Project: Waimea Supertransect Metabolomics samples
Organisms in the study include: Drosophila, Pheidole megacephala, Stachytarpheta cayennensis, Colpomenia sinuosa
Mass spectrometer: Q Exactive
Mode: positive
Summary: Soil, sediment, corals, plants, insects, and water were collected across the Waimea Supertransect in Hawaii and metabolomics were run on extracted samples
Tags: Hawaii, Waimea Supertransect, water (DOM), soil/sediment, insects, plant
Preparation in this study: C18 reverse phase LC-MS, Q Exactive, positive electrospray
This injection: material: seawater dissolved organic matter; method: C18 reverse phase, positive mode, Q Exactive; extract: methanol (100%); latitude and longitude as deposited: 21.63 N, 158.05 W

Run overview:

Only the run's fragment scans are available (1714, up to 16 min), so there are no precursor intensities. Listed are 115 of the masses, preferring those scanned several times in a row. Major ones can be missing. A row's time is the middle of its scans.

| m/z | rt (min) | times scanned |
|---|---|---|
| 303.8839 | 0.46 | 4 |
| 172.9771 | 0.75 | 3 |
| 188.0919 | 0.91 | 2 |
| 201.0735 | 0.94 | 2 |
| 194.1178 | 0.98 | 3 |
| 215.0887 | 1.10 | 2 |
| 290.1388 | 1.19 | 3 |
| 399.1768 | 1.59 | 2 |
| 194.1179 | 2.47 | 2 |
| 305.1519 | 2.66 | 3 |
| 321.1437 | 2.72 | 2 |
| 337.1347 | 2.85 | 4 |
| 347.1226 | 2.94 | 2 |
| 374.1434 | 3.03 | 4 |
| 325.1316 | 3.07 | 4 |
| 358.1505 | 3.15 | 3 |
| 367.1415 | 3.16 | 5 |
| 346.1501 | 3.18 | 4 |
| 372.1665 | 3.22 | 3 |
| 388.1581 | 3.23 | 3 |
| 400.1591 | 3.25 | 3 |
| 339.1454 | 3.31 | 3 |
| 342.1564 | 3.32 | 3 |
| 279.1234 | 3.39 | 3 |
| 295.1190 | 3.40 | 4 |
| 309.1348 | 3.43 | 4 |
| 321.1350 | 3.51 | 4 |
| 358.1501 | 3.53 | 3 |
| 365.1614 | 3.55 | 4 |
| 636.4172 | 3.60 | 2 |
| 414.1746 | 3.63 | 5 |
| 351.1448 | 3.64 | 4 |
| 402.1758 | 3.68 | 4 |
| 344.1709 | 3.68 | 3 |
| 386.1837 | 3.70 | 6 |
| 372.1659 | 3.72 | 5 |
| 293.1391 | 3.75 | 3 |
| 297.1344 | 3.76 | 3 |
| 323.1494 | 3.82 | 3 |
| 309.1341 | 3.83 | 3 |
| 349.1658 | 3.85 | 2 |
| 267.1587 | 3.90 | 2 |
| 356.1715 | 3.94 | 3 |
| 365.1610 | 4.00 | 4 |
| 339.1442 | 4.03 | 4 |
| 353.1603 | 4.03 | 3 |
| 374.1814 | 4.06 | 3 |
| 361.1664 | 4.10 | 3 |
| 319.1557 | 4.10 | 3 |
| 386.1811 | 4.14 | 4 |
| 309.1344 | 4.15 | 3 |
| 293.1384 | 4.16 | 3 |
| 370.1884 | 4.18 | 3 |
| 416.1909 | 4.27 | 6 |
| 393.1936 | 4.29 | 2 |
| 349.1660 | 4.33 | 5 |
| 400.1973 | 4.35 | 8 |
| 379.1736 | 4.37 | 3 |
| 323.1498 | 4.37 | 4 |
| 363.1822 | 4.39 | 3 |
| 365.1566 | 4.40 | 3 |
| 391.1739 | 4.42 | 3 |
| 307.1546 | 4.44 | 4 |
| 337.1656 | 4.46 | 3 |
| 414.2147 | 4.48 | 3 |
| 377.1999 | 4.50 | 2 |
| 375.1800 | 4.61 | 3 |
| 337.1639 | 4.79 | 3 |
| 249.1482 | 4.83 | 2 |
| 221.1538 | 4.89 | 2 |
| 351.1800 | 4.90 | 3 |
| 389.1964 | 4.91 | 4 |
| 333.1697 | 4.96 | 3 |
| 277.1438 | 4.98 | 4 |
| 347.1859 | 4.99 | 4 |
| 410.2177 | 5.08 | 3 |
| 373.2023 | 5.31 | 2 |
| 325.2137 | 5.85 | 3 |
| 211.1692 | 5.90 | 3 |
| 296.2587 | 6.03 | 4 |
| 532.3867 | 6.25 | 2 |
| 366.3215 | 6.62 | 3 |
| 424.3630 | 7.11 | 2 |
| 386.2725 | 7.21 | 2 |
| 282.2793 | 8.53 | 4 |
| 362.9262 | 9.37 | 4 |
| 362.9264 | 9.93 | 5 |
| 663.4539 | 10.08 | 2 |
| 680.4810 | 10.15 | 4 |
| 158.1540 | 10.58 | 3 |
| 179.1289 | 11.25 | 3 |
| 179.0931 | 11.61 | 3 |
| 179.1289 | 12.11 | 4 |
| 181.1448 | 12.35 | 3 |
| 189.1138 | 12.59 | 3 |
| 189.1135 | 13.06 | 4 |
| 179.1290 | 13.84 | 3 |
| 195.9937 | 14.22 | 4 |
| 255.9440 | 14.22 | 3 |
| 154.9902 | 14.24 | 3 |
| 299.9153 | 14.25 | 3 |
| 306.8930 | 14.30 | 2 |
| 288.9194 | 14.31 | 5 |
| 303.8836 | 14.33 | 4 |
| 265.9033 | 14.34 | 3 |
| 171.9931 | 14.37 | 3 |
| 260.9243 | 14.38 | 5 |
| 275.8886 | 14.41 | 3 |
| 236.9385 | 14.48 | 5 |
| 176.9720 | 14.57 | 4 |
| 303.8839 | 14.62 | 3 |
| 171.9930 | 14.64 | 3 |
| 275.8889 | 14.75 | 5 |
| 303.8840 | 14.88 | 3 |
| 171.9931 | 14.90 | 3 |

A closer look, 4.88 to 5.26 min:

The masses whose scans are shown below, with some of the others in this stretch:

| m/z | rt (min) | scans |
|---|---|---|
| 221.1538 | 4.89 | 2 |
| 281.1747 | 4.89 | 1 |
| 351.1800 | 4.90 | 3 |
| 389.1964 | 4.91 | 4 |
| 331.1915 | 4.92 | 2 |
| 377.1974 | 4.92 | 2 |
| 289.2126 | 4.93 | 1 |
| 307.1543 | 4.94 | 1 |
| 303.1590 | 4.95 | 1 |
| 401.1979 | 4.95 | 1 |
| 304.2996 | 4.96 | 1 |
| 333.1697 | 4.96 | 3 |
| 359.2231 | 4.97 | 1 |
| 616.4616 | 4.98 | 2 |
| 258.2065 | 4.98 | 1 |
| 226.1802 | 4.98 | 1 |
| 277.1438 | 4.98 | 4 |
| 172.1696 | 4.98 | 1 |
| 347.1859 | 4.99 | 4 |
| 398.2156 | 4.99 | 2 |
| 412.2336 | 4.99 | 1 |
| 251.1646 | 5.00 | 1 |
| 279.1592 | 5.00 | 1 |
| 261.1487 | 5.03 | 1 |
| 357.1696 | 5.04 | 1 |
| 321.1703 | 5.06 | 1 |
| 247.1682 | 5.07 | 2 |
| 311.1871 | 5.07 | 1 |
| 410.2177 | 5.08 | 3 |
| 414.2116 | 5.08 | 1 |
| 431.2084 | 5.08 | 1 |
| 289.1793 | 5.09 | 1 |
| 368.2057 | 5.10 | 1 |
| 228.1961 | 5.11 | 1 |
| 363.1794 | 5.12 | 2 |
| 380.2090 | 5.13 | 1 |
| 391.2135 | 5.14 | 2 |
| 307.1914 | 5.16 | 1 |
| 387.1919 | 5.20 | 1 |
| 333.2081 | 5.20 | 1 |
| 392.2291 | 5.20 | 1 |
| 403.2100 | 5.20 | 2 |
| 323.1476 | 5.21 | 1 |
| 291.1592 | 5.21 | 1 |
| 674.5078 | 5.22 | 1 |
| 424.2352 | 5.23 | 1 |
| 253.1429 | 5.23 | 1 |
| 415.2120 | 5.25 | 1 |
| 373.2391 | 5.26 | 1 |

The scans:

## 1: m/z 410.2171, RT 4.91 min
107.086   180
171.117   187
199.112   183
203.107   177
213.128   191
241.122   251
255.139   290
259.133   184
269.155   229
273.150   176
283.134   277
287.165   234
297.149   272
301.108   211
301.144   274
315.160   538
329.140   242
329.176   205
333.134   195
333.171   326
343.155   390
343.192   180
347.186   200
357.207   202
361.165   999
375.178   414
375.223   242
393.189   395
C21H32NO7+; most likely C21H28O7 as [M+NH4]+. No structure assigned. Confidence 0.93.
Annotated peaks:
361.165 C20H25O6+
347.186 C20H27O5+ loss of CH5NO2
343.155 C20H23O5+
333.171 C19H25O5+ loss of C2H7NO2
333.134 C18H21O6+
329.176 C20H25O4+
329.140 C19H21O5+
315.160 C19H23O4+
301.144 C18H21O4+
297.149 C19H21O3+
287.165 C18H23O3+
283.134 C18H19O3+
273.150 C17H21O3+
269.155 C18H21O2+
259.133 C16H19O3+
213.128 C15H17O+
203.107 C13H15O2+
199.112 C14H15O+
171.117 C13H15+
107.086 C8H11+

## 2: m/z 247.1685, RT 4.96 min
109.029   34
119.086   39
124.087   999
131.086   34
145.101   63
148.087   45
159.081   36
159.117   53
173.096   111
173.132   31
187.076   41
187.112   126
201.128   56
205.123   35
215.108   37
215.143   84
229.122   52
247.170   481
Composition C16H23O2+; not identified further.

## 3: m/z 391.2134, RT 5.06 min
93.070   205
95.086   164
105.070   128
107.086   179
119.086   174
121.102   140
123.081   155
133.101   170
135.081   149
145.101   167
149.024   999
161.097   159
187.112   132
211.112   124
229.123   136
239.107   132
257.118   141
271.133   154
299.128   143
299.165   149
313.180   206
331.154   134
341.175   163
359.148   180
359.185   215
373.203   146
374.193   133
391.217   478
Reads as calcium adduct ion (CaC18H38NO3Cl+). Confidence 0.50.

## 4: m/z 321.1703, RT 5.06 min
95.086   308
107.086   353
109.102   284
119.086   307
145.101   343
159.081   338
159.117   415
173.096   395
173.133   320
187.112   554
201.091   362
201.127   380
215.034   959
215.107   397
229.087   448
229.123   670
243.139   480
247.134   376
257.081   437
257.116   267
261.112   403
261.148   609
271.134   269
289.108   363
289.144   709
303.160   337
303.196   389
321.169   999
C18H25O5+; most likely C18H24O5 as [M+H]+. No structure assigned. This scan alone may not settle the call. Confidence 0.82.
Annotated peaks:
321.169 precursor
303.160 C18H23O4+ loss of H2O
289.144 C17H21O4+ loss of CH4O
271.134 C17H19O3+
261.148 C16H21O3+ loss of C2H4O2
261.112 C15H17O4+ loss of C3H8O
247.134 C15H19O3+ loss of C3H6O2
243.139 C16H19O2+ loss of C2H6O3
229.123 C15H17O2+ loss of C3H8O3
215.107 C14H15O2+
201.127 C14H17O+
201.091 C13H13O2+
187.112 C13H15O+
173.133 C13H17+
173.096 C12H13O+
159.117 C12H15+
159.081 C11H11O+
145.101 C11H13+
119.086 C9H11+
109.102 C8H13+
107.086 C8H11+
95.086 C7H11+

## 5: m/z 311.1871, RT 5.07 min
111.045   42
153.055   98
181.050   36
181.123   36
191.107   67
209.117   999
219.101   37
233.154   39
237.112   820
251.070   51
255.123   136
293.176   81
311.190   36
C17H27O5+; most likely C17H26O5 as [M+H]+. No structure assigned. Confidence 0.81.
Annotated peaks:
311.190 precursor
293.176 C17H25O4+ loss of H2O
255.123 C13H19O5+ loss of C4H8
237.112 C13H17O4+ loss of C4H10O
209.117 C12H17O3+
191.107 C12H15O2+
153.055 C8H9O3+
111.045 C6H7O2+

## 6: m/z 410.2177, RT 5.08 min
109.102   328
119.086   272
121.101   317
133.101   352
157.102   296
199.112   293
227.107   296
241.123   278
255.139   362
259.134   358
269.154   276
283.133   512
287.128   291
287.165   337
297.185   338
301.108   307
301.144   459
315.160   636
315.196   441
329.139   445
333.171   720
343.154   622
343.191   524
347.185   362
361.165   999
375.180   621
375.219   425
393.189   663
C21H32NO7+; most likely C21H28O7 as [M+NH4]+. No structure assigned. Confidence 0.95.
Annotated peaks:
361.165 C20H25O6+
343.154 C20H23O5+
333.171 C19H25O5+ loss of C2H7NO2
329.139 C19H21O5+
315.196 C20H27O3+ loss of CH5NO4
315.160 C19H23O4+
301.144 C18H21O4+
297.185 C20H25O2+
287.165 C18H23O3+
283.133 C18H19O3+
269.154 C18H21O2+
259.134 C16H19O3+
199.112 C14H15O+
157.102 C12H13+
133.101 C10H13+
121.101 C9H13+
119.086 C9H11+
109.102 C8H13+

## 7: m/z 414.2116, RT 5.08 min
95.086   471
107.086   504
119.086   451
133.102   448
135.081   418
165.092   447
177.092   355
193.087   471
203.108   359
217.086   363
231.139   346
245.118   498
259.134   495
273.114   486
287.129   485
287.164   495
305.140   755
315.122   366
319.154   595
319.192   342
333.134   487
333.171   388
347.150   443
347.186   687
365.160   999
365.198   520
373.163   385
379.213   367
C20H32NO8+; most likely C20H28O8 as [M+NH4]+. No structure assigned. Confidence 0.94.
Annotated peaks:
365.160 C19H25O7+
347.150 C19H23O6+
333.171 C19H25O5+
333.134 C18H21O6+
319.192 C19H27O4+ loss of CH5NO4
319.154 C18H23O5+
305.140 C17H21O5+
287.164 C18H23O3+
287.129 C17H19O4+
231.139 C15H19O2+
217.086 C13H13O3+
203.108 C13H15O2+
193.087 C11H13O3+
177.092 C11H13O2+
165.092 C10H13O2+
135.081 C9H11O+
133.102 C10H13+
119.086 C9H11+
107.086 C8H11+
95.086 C7H11+

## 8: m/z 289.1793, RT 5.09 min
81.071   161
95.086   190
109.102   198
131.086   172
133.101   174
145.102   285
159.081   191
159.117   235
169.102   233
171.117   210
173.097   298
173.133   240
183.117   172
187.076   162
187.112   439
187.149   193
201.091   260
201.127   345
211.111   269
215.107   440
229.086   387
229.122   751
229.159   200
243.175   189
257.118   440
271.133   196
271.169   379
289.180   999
Composition C18H25O3+; not identified further. Confidence 0.99.
Annotated peaks:
289.180 precursor
271.169 C18H23O2+ loss of H2O
243.175 C17H23O+ loss of CH2O2
229.159 C16H21O+ loss of C2H4O2
215.107 C14H15O2+ loss of C4H10O
201.127 C14H17O+ loss of C4H8O2
201.091 C13H13O2+ loss of C5H12O
187.149 C14H19+
187.112 C13H15O+
187.076 C12H11O2+
183.117 C14H15+
173.133 C13H17+
173.097 C12H13O+
171.117 C13H15+
169.102 C13H13+
159.117 C12H15+
159.081 C11H11O+
145.102 C11H13+
133.101 C10H13+
131.086 C10H11+
109.102 C8H13+
95.086 C7H11+
81.071 C6H9+

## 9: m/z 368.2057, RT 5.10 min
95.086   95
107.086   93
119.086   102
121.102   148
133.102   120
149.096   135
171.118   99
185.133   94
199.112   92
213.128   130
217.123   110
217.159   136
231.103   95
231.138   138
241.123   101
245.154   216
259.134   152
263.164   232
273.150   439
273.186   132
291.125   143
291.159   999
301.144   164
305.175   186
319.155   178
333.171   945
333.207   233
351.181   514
C19H30NO6+; most likely C19H26O6 as [M+NH4]+. No structure assigned. Confidence 0.99.
Annotated peaks:
351.181 C19H27O6+ loss of NH3
333.171 C19H25O5+ loss of H2O + NH3
319.155 C18H23O5+
305.175 C18H25O4+ loss of CH5NO2
301.144 C18H21O4+
291.159 C17H23O4+ loss of C2H7NO2
291.125 C16H19O5+
273.186 C18H25O2+ loss of CH5NO4
273.150 C17H21O3+
263.164 C16H23O3+
259.134 C16H19O3+
245.154 C16H21O2+
241.123 C16H17O2+
231.138 C15H19O2+
217.159 C15H21O+
217.123 C14H17O2+
199.112 C14H15O+
185.133 C14H17+
171.118 C13H15+
149.096 C10H13O+
133.102 C10H13+
121.102 C9H13+
119.086 C9H11+
107.086 C8H11+
95.086 C7H11+

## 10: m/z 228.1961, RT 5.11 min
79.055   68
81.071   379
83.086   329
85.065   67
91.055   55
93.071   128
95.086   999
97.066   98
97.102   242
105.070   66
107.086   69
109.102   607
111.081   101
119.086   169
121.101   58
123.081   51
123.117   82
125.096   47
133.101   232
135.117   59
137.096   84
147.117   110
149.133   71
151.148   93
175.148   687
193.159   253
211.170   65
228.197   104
Composition C13H26NO2+; not identified further. Confidence 1.00.
Annotated peaks:
228.197 precursor
211.170 C13H23O2+ loss of NH3
193.159 C13H21O+ loss of H2O + NH3
175.148 C13H19+ loss of 2 H2O + NH3
151.148 C11H19+ loss of C2H7NO2
149.133 C11H17+
147.117 C11H15+
135.117 C10H15+
133.101 C10H13+
125.096 C8H13O+
123.117 C9H15+
123.081 C8H11O+
121.101 C9H13+
119.086 C9H11+
111.081 C7H11O+
109.102 C8H13+
107.086 C8H11+
105.070 C8H9+
97.102 C7H13+
97.066 C6H9O+
95.086 C7H11+
93.071 C7H9+
91.055 C7H7+
85.065 C5H9O+
83.086 C6H11+
81.071 C6H9+
79.055 C6H7+

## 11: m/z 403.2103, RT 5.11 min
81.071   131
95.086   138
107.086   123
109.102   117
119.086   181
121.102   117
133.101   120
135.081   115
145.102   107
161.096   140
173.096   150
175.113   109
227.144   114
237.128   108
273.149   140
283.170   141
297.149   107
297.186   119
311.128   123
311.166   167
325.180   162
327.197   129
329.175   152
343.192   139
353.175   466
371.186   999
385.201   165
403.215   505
Composition C23H31O6+; not identified further. Confidence 1.00.
Annotated peaks:
403.215 precursor
385.201 C23H29O5+ loss of H2O
371.186 C22H27O5+ loss of CH4O
353.175 C22H25O4+
343.192 C21H27O4+ loss of C2H4O2
329.175 C20H25O4+ loss of C3H6O2
327.197 C21H27O3+ loss of C2H4O3
325.180 C21H25O3+ loss of C2H6O3
311.166 C20H23O3+ loss of C3H8O3
297.186 C20H25O2+
297.149 C19H21O3+
283.170 C19H23O2+
273.149 C17H21O3+
237.128 C17H17O+
227.144 C16H19O+
175.113 C12H15O+
173.096 C12H13O+
161.096 C11H13O+
145.102 C11H13+
135.081 C9H11O+
133.101 C10H13+
121.102 C9H13+
119.086 C9H11+
109.102 C8H13+
107.086 C8H11+
95.086 C7H11+
81.071 C6H9+

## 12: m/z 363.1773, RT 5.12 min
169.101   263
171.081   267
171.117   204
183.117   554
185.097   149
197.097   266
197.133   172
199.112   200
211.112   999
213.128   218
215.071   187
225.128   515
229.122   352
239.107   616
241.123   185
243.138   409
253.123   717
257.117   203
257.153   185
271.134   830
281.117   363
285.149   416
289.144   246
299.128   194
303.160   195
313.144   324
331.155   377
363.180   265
Reads as calcium adduct ion (CaC12H32N2O6Na+). Confidence 0.66.

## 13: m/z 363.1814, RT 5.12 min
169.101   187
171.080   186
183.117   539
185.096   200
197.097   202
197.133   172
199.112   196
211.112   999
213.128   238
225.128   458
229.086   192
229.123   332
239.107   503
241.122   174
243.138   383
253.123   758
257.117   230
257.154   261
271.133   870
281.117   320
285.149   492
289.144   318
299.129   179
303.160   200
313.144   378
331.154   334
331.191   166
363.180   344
C20H27O6+; most likely C20H26O6 as [M+H]+. No structure assigned. Confidence 0.82.
Annotated peaks:
363.180 precursor
331.154 C19H23O5+ loss of CH4O
313.144 C19H21O4+
303.160 C18H23O4+ loss of C2H4O2
299.129 C18H19O4+
289.144 C17H21O4+ loss of C3H6O2
285.149 C18H21O3+ loss of C2H6O3
281.117 C18H17O3+
271.133 C17H19O3+ loss of C3H8O3
257.154 C17H21O2+
257.117 C16H17O3+
253.123 C17H17O2+
243.138 C16H19O2+
241.122 C16H17O2+
229.123 C15H17O2+
229.086 C14H13O3+
225.128 C16H17O+
213.128 C15H17O+
211.112 C15H15O+
199.112 C14H15O+
197.133 C15H17+
197.097 C14H13O+
185.096 C13H13O+
183.117 C14H15+
171.080 C12H11O+
169.101 C13H13+

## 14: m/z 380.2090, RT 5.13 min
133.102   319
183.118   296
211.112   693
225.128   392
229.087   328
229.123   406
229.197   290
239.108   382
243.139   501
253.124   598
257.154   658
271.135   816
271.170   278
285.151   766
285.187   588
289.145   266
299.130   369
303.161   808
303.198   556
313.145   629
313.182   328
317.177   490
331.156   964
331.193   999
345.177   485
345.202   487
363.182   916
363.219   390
Reads as calcium adduct ion (CaC16H36O7+). Confidence 0.53.

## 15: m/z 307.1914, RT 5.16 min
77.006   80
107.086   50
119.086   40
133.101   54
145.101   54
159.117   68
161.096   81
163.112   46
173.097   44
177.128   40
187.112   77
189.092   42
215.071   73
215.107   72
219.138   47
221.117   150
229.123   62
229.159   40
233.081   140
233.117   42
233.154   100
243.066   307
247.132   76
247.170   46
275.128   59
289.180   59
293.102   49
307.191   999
Ion formula probably C18H27O4+. Confidence 0.77.
Annotated peaks:
307.191 precursor
289.180 C18H25O3+ loss of H2O
247.170 C16H23O2+ loss of C2H4O2
233.154 C15H21O2+ loss of C3H6O2
229.159 C16H21O+ loss of C2H6O3
229.123 C15H17O2+
221.117 C13H17O3+ loss of C5H10O
219.138 C14H19O2+ loss of C4H8O2
189.092 C12H13O2+
187.112 C13H15O+
177.128 C12H17O+
173.097 C12H13O+
163.112 C11H15O+
161.096 C11H13O+
159.117 C12H15+
145.101 C11H13+
133.101 C10H13+
119.086 C9H11+
107.086 C8H11+

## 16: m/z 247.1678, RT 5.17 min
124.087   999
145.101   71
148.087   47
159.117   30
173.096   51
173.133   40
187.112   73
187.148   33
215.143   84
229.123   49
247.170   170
Composition C16H23O2+; not identified further.

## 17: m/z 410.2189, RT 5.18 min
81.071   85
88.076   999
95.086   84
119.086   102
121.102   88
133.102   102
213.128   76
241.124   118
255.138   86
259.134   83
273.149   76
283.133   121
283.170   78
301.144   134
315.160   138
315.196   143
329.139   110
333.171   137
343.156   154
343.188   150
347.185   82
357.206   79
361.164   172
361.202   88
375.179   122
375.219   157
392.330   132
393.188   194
Composition C21H32NO7+; not identified further. This scan alone may not settle the call. Confidence 0.91.
Annotated peaks:
343.156 C20H23O5+
333.171 C19H25O5+ loss of C2H7NO2
329.139 C19H21O5+
315.196 C20H27O3+ loss of CH5NO4
315.160 C19H23O4+
301.144 C18H21O4+
283.170 C19H23O2+
273.149 C17H21O3+
259.134 C16H19O3+
213.128 C15H17O+
133.102 C10H13+
121.102 C9H13+
119.086 C9H11+
95.086 C7H11+
81.071 C6H9+

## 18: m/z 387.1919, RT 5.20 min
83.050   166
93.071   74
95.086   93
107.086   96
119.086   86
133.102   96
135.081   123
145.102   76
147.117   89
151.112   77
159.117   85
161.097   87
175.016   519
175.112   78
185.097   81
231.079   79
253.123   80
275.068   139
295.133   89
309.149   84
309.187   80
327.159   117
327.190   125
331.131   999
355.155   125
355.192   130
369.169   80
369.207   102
Ion formula probably C21H27N2O5+. This scan alone may not settle the call. Confidence 0.74.
Annotated peaks:
331.131 C17H19N2O5+ loss of C4H8
327.159 C20H23O4+ loss of CH4N2O
309.149 C20H21O3+ loss of CH6N2O2
295.133 C19H19O3+ loss of C2H8N2O2
275.068 C13H11N2O5+
253.123 C17H17O2+
231.079 C12H11N2O3+
185.097 C13H13O+
175.112 C12H15O+
161.097 C11H13O+
159.117 C12H15+
151.112 C10H15O+
147.117 C11H15+
145.102 C11H13+
135.081 C9H11O+
133.102 C10H13+
119.086 C9H11+
107.086 C8H11+
95.086 C7H11+
93.071 C7H9+
83.050 C5H7O+

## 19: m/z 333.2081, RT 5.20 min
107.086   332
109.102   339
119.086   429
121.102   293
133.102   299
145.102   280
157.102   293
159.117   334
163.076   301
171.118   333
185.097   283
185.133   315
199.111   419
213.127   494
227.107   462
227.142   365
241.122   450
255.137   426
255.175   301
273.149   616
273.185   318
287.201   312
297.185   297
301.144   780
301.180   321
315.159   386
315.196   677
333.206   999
C20H29O4+; most likely C20H28O4 as [M+H]+. No structure assigned. Confidence 0.70.
Annotated peaks:
333.206 precursor
315.196 C20H27O3+ loss of H2O
301.180 C19H25O3+ loss of CH4O
297.185 C20H25O2+ loss of 2 H2O
287.201 C19H27O2+ loss of CH2O2
273.185 C18H25O2+ loss of C2H4O2
273.149 C17H21O3+ loss of C3H8O
255.175 C18H23O+ loss of C2H6O3
213.127 C15H17O+
185.133 C14H17+
185.097 C13H13O+
171.118 C13H15+
163.076 C10H11O2+
159.117 C12H15+
157.102 C12H13+
145.102 C11H13+
133.102 C10H13+
121.102 C9H13+
119.086 C9H11+
109.102 C8H13+
107.086 C8H11+

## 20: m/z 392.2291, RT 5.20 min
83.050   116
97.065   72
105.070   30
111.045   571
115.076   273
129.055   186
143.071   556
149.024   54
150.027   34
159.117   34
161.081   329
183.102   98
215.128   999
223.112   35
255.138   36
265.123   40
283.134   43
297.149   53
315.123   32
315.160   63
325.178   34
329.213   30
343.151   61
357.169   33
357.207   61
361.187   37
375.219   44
C18H34NO8+; most likely C18H30O8 as [M+NH4]+. No structure assigned. Confidence 0.99.
Annotated peaks:
215.128 C11H19O4+
183.102 C10H15O3+
161.081 C7H13O4+
149.024 C8H5O3+
143.071 C7H11O3+
129.055 C6H9O3+
115.076 C6H11O2+
111.045 C6H7O2+
97.065 C6H9O+
83.050 C5H7O+

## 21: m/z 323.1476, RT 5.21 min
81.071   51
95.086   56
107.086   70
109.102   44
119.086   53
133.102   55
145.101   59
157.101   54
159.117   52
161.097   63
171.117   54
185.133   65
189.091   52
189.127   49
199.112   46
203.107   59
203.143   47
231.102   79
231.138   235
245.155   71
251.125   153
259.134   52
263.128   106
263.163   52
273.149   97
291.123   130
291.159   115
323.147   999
Ion formula probably C15H24NaO6+. This scan alone may not settle the call. Confidence 0.79.
Annotated peaks:
323.147 precursor
251.125 C12H20NaO4+ loss of C3H4O2
231.138 C15H19O2+
231.102 C14H15O3+
203.143 C14H19O+
203.107 C13H15O2+
199.112 C14H15O+
189.127 C13H17O+
189.091 C12H13O2+
185.133 C14H17+
171.117 C13H15+
161.097 C11H13O+
159.117 C12H15+
157.101 C12H13+
145.101 C11H13+
133.102 C10H13+
119.086 C9H11+
109.102 C8H13+
107.086 C8H11+
95.086 C7H11+
81.071 C6H9+

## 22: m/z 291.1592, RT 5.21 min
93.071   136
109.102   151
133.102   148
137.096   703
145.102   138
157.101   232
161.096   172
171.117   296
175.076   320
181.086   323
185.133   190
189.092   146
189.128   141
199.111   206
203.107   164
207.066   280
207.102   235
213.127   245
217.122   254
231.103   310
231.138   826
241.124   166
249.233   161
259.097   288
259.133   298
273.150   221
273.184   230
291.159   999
Composition C17H23O4+; not identified further. Confidence 1.00.
Annotated peaks:
291.159 precursor
273.150 C17H21O3+ loss of H2O
259.133 C16H19O3+ loss of CH4O
241.124 C16H17O2+
231.138 C15H19O2+ loss of C2H4O2
231.103 C14H15O3+ loss of C3H8O
217.122 C14H17O2+ loss of C3H6O2
207.102 C12H15O3+ loss of C5H8O
207.066 C11H11O4+ loss of C6H12
203.107 C13H15O2+ loss of C4H8O2
189.128 C13H17O+
189.092 C12H13O2+
185.133 C14H17+
181.086 C10H13O3+
175.076 C11H11O2+
171.117 C13H15+
161.096 C11H13O+
157.101 C12H13+
145.102 C11H13+
137.096 C9H13O+
133.102 C10H13+
109.102 C8H13+
93.071 C7H9+

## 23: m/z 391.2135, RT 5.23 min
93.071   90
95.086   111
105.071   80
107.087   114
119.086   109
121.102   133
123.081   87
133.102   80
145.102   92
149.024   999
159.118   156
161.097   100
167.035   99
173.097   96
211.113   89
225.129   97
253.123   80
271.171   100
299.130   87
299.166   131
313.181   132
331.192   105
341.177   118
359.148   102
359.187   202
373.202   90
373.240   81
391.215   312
Composition C22H31O6+; not identified further. Confidence 1.00.
Annotated peaks:
391.215 precursor
373.202 C22H29O5+ loss of H2O
359.187 C21H27O5+ loss of CH4O
341.177 C21H25O4+
331.192 C20H27O4+ loss of C2H4O2
313.181 C20H25O3+ loss of C2H6O3
299.166 C19H23O3+ loss of C3H8O3
271.171 C18H23O2+
225.129 C16H17O+
211.113 C15H15O+
173.097 C12H13O+
167.035 C8H7O4+
161.097 C11H13O+
159.118 C12H15+
149.024 C8H5O3+
145.102 C11H13+
133.102 C10H13+
123.081 C8H11O+
121.102 C9H13+
119.086 C9H11+
107.087 C8H11+
105.071 C8H9+
95.086 C7H11+
93.071 C7H9+

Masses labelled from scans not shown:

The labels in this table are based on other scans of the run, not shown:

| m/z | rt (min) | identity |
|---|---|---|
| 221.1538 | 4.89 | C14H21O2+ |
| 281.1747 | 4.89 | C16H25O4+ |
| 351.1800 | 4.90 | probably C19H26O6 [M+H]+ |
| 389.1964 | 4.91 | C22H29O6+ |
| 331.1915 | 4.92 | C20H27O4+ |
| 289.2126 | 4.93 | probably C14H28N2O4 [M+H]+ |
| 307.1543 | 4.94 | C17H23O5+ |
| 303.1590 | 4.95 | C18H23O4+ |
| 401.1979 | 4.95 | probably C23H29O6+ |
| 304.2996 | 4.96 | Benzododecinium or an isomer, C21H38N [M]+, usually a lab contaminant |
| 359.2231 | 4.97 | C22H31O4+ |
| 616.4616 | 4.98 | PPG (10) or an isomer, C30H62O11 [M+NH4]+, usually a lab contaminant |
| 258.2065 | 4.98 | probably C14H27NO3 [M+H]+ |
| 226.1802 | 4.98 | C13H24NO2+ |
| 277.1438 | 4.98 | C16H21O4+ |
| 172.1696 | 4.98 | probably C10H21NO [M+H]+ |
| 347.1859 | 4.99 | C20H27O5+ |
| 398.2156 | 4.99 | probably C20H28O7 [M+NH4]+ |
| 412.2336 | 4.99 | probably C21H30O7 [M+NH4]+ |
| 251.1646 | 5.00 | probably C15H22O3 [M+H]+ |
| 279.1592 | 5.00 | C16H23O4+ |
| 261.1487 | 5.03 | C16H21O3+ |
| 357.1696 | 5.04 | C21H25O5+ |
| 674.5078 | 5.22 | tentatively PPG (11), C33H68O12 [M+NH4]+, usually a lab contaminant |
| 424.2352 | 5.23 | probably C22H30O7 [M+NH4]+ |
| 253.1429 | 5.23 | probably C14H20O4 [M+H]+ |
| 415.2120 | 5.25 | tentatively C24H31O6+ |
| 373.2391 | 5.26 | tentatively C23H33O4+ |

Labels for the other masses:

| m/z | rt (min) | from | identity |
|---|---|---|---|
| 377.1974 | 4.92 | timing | probably [M+H-H2O]+ of the molecule that gives 412.2336 (C21H30O7) |
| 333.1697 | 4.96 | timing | probably [M+H-H2O]+ of the molecule that gives 351.1800 (C19H26O6) |
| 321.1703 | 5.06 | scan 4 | probably C18H24O5 [M+H]+ |
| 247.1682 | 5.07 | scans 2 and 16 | probably C16H23O2+ |
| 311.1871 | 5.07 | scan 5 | probably C17H26O5 [M+H]+ |
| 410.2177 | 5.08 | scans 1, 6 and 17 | probably C21H28O7 [M+NH4]+ |
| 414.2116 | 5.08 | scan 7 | probably C20H28O8 [M+NH4]+ |
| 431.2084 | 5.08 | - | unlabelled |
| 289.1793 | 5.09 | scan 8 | C18H25O3+ |
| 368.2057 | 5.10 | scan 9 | probably C19H26O6 [M+NH4]+ |
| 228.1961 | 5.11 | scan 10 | C13H26NO2+ |
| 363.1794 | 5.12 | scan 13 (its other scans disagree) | probably C20H26O6 [M+H]+ |
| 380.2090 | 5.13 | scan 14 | probably a calcium adduct ion |
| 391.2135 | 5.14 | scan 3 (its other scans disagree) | probably a calcium adduct ion |
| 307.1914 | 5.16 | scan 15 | tentatively C18H27O4+ |
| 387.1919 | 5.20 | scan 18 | tentatively C21H27N2O5+ |
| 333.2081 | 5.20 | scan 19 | probably C20H28O4 [M+H]+ |
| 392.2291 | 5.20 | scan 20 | probably C18H30O8 [M+NH4]+ |
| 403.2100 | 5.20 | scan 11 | C23H31O6+ |
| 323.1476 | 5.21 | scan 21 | tentatively C15H24NaO6+ |
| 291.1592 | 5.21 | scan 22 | C17H23O4+ |

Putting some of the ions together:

- At 4.90 min, 2 masses probably come from one molecule, C19H26O6: 351.1800 [M+H]+ and 333.1697 [M+H-H2O]+.
- At 4.99 min, 2 masses probably come from one molecule, C21H30O7: 412.2336 [M+NH4]+ and 377.1974 [M+H-H2O]+.